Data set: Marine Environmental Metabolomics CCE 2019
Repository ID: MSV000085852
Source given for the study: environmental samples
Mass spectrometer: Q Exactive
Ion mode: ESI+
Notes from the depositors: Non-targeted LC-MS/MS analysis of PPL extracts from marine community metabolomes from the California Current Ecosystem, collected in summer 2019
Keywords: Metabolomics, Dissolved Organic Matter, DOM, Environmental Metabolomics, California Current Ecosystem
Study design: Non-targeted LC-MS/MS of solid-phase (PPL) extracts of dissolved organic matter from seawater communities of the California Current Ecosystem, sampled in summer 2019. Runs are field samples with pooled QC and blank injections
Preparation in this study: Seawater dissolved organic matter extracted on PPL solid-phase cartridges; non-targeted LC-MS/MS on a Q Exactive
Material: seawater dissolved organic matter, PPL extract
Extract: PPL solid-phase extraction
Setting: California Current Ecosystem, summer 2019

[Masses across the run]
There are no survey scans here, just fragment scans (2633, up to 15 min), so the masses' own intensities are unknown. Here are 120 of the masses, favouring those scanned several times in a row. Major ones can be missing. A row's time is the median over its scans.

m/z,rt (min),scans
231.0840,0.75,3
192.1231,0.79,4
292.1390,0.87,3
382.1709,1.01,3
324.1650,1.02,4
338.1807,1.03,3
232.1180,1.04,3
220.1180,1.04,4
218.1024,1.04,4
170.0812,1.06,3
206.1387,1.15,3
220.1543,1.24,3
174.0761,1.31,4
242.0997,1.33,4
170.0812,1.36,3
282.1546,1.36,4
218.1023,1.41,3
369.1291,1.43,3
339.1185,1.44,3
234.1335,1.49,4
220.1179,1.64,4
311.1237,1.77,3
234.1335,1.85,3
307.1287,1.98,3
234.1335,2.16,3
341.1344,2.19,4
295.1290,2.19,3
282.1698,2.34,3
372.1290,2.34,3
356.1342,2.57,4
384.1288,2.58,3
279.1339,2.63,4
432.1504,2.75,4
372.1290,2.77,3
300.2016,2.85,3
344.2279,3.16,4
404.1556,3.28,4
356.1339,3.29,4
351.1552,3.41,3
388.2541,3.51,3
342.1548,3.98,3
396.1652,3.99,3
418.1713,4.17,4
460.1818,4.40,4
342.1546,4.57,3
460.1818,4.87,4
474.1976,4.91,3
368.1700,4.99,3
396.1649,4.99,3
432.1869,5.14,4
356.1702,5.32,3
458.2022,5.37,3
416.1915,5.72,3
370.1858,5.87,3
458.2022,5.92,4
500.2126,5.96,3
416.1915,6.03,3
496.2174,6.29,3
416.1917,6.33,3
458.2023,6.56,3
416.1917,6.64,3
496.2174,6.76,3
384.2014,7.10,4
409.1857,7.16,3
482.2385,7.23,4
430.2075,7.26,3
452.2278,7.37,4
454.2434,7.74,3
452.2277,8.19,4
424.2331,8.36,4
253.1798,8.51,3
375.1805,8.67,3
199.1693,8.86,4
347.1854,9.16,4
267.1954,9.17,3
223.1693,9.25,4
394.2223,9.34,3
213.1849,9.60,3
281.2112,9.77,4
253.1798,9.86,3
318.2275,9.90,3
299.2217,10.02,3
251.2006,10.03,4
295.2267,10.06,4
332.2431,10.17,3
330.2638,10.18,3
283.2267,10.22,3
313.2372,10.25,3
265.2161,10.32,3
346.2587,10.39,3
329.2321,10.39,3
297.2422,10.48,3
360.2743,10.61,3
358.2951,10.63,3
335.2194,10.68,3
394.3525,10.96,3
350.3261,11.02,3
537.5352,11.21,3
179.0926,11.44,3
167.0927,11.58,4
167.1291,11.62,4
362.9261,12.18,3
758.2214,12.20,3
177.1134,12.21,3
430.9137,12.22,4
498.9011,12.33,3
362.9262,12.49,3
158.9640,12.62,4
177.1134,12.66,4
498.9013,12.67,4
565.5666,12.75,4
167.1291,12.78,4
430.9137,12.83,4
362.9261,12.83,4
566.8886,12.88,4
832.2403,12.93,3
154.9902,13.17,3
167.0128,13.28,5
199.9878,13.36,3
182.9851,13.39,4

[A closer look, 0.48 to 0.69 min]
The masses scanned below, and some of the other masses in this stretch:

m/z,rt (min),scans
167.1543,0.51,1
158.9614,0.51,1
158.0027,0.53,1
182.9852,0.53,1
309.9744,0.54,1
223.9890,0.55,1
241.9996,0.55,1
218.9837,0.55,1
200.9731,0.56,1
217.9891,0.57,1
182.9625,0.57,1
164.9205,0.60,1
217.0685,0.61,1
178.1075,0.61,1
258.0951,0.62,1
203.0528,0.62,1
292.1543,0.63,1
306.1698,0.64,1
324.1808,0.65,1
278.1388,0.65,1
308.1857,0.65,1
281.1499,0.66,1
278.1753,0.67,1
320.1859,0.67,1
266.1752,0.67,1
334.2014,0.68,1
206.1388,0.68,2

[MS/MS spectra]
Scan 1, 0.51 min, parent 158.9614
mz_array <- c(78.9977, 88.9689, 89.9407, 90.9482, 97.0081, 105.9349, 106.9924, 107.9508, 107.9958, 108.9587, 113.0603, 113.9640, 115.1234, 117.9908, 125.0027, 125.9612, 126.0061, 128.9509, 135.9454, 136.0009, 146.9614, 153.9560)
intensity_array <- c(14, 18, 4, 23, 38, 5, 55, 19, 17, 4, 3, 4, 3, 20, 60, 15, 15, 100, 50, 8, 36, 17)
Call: Reads as salt cluster ion. Confidence 0.97.

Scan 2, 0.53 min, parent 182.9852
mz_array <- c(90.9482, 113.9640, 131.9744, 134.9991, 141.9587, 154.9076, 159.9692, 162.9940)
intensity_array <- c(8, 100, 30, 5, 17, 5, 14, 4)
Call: Reads as inorganic or metal-containing ion. Confidence 0.80.

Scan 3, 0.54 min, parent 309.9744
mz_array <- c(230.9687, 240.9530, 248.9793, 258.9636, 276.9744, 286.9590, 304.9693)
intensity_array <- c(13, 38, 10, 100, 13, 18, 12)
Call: Reads as inorganic or metal-containing ion. Confidence 0.80.

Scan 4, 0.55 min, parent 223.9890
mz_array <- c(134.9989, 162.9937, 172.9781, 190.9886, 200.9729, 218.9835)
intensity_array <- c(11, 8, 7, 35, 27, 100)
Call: Reads as metal adduct ion. Confidence 0.58.

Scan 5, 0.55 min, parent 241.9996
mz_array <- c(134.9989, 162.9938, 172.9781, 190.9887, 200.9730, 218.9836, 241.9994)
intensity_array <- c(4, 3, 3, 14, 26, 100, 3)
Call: Reads as inorganic or metal-containing ion. Confidence 0.80.

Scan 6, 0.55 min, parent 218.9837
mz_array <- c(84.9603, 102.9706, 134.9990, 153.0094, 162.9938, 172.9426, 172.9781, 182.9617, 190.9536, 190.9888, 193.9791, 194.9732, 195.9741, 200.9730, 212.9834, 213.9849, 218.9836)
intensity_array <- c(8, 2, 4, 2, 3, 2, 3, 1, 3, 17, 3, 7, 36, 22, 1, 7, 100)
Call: Reads as inorganic or metal-containing ion. Confidence 0.80.

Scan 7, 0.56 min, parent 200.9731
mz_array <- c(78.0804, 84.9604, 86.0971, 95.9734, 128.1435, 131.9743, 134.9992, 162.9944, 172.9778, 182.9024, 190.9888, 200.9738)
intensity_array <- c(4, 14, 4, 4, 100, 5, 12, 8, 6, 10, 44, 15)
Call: Likely calcium adduct ion: CaC8H3NO3+. This scan alone may not settle the call. Confidence 0.91.

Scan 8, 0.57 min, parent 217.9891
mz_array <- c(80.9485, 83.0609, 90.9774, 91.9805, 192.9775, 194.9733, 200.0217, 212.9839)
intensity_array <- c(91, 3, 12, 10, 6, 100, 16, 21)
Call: Reads as inorganic or metal-containing ion. Confidence 0.80.

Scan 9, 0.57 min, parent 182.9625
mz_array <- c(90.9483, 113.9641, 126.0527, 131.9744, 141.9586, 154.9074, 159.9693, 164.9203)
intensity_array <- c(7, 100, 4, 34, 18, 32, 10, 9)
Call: Reads as inorganic or metal-containing ion. Confidence 0.80.

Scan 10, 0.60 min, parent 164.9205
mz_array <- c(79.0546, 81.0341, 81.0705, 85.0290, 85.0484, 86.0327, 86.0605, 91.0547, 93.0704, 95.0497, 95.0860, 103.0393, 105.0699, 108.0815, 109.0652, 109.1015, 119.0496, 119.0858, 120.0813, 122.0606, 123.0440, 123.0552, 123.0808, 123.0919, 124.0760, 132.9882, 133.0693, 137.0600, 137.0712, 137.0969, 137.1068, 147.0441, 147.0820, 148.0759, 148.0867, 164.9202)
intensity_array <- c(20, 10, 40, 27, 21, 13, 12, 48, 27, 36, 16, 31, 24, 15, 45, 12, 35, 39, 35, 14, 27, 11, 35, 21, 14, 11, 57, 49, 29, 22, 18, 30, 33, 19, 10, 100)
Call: Unassigned.

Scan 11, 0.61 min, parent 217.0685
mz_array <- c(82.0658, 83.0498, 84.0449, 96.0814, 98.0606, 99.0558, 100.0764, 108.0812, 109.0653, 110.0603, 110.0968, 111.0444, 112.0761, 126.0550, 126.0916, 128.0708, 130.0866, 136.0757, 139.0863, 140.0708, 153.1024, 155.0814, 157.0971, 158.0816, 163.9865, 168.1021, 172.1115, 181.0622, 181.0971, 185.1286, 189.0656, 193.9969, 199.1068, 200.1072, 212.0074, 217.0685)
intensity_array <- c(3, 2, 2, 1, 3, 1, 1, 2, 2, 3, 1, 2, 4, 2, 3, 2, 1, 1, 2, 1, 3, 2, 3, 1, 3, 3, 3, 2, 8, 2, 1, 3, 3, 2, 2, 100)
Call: Tentative composition C7H14NaO6+. This scan alone may not settle the call.

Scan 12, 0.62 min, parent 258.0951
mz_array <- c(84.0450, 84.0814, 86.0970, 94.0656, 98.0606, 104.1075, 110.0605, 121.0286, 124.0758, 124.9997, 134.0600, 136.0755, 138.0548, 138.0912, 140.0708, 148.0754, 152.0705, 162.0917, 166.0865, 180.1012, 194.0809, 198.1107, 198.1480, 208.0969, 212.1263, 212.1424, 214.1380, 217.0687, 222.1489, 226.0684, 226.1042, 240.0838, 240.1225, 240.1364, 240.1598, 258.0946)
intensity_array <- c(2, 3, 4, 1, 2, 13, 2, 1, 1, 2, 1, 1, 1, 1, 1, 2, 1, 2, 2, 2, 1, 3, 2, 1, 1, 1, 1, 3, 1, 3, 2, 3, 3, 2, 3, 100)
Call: Candidate ion formulas, none certain: C15H16NOS+ 0.22. Fragments with one fitting formula: 104.1075 C5H14NO+, 98.0606 C5H8NO+, 94.0656 C6H8N+, 86.0970 C5H12N+, 84.0814 C5H10N+, 84.0450 C4H6NO+. Commonly read as 104.1075 (choline), 86.0970 (leucine or isoleucine immonium), 84.0814 (lysine or pipecolate immonium), though other structures fit.

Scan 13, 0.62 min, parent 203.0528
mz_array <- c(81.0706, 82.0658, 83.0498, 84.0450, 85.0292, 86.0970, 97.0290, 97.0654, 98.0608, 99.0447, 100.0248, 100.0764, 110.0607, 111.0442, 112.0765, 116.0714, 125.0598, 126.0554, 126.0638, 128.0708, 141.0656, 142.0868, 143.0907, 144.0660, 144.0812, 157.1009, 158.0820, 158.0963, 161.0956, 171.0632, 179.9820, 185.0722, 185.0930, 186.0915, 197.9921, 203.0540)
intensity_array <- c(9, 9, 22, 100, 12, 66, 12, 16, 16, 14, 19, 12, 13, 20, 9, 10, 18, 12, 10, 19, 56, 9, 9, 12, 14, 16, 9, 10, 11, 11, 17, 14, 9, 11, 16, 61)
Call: Fragments with one fitting formula: 126.0554 C6H8NO2+, 110.0607 C6H8NO+, 98.0608 C5H8NO+, 84.0450 C4H6NO+, 82.0658 C5H8N+. Commonly read as 84.0450 (glutamate or glutamine fragment), though other structures fit.

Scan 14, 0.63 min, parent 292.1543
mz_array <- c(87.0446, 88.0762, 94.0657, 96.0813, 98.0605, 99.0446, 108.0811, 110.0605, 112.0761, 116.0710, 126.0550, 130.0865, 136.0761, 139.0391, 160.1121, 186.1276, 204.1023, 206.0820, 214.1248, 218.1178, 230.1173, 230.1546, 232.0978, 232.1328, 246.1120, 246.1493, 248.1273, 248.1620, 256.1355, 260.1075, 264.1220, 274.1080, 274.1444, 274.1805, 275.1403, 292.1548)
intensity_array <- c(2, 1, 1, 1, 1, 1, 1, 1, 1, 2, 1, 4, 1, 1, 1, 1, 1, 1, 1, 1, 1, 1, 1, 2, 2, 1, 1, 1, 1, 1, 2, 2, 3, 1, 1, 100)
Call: Ion C16H22NO4+, likely [M+H]+ of C16H21NO4; structure open. Confidence 0.78.
Possible structures for C16H21NO4 [M+H]+ (probability):
- 4-cyano-4-(3,4-dimethoxyphenyl)-5-methylhexanoic acid, COc1ccc(C(C#N)(CCC(=O)O)C(C)C)cc1OC: 0.19
- CCN(CC)c1ccc2c(c1)OC(=O)C(CC(=O)O)C2C: 0.03
- none of these: 0.78
Peaks:
- 87.0446 C4H7O2+
- 88.0762 C4H10NO+
- 94.0657 C6H8N+ (C10H14O4 lost)
- 96.0813 C6H10N+ (C10H12O4 lost)
- 98.0605 C5H8NO+ (C11H14O3 lost)
- 99.0446 C5H7O2+ (C11H15NO2 lost)
- 108.0811 C7H10N+ (C9H12O4 lost)
- 110.0605 C6H8NO+ (C10H14O3 lost)
- 112.0761 C6H10NO+ (C10H12O3 lost)
- 116.0710 C5H10NO2+ (C11H12O2 lost)
- 126.0550 C6H8NO2+ (C10H14O2 lost)
- 130.0865 C6H12NO2+ (C10H10O2 lost)
- 136.0761 C8H10NO+ (C8H12O3 lost)
- 139.0391 C7H7O3+ (C9H15NO lost)
- 160.1121 C11H14N+ (C5H8O4 lost)
- 186.1276 C13H16N+ (C3H6O4 lost)
- 204.1023 C12H14NO2+ (C4H8O2 lost)
- 206.0820 C11H12NO3+ (C5H10O lost)
- 218.1178 C13H16NO2+ (C3H6O2 lost)
- 230.1546 C15H20NO+ (CH2O3 lost)
- 232.0978 C13H14NO3+ (C3H8O lost)
- 246.1493 C15H20NO2+ (CH2O2 lost)
- 274.1444 C16H20NO3+ (H2O lost)
- 292.1548 C16H22NO4+ precursor

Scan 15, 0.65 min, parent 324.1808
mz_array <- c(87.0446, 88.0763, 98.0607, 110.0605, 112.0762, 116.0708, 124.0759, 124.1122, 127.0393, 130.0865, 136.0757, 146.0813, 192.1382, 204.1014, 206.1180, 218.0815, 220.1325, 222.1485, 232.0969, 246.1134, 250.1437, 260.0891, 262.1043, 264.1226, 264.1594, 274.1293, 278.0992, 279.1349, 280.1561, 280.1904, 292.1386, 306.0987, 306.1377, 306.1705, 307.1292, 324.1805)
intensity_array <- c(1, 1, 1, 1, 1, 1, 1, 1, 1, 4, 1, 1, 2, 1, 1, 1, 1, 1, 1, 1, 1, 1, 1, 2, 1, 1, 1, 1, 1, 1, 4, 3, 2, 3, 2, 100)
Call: Tentative composition C17H26NO5+. This ion alone may not settle the call.

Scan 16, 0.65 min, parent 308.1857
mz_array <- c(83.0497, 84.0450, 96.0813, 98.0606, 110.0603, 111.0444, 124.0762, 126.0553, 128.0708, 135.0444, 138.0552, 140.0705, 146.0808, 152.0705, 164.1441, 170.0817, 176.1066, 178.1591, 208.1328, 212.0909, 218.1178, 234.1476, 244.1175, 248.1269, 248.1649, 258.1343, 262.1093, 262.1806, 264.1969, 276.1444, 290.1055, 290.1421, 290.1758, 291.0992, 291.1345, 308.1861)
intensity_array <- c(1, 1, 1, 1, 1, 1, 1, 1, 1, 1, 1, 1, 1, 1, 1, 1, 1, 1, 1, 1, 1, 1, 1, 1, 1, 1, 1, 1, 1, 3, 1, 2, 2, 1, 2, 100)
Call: Tentative composition C17H26NO4+. This scan alone may not settle the call. Confidence 0.81.
Peaks:
- 83.0497 C5H7O+
- 84.0450 C4H6NO+
- 96.0813 C6H10N+
- 98.0606 C5H8NO+
- 110.0603 C6H8NO+ (C11H18O3 lost)
- 111.0444 C6H7O2+ (C11H19NO2 lost)
- 124.0762 C7H10NO+ (C10H16O3 lost)
- 126.0553 C6H8NO2+ (C11H18O2 lost)
- 128.0708 C6H10NO2+ (C11H16O2 lost)
- 135.0444 C8H7O2+ (C9H19NO2 lost)
- 138.0552 C7H8NO2+ (C10H18O2 lost)
- 140.0705 C7H10NO2+ (C10H16O2 lost)
- 146.0808 C6H12NO3+ (C11H14O lost)
- 152.0705 C8H10NO2+ (C9H16O2 lost)
- 164.1441 C11H18N+ (C6H8O4 lost)
- 170.0817 C8H12NO3+ (C9H14O lost)
- 178.1591 C12H20N+ (C5H6O4 lost)
- 218.1178 C13H16NO2+ (C4H10O2 lost)
- 248.1649 C15H22NO2+ (C2H4O2 lost)
- 262.1806 C16H24NO2+ (CH2O2 lost)
- 264.1969 C16H26NO2+ (CO2 lost)
- 290.1758 C17H24NO3+ (H2O lost)
- 308.1861 C17H26NO4+ precursor

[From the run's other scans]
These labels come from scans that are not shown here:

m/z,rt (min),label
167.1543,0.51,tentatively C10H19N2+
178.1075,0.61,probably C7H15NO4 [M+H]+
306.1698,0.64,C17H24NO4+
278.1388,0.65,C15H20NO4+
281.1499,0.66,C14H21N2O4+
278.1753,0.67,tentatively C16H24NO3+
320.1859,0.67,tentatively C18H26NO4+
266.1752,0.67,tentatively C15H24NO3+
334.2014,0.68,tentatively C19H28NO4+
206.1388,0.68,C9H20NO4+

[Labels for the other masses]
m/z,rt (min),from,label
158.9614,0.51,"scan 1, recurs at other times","probably a salt cluster ion (perhaps background, or a peak's tail)"
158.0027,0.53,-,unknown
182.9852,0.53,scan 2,probably an inorganic or metal-containing ion
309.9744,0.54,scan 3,probably an inorganic or metal-containing ion
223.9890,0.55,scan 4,probably a metal adduct ion
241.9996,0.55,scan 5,probably an inorganic or metal-containing ion
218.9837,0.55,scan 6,probably an inorganic or metal-containing ion
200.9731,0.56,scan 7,probably a calcium adduct ion
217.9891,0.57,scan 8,probably an inorganic or metal-containing ion
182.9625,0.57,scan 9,probably an inorganic or metal-containing ion
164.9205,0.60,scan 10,unknown
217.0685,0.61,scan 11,tentatively C7H14NaO6+
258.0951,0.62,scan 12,unknown
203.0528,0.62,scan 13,unknown
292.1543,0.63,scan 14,probably C16H21NO4 [M+H]+
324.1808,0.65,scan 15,tentatively C17H26NO5+
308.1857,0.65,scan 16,tentatively C17H26NO4+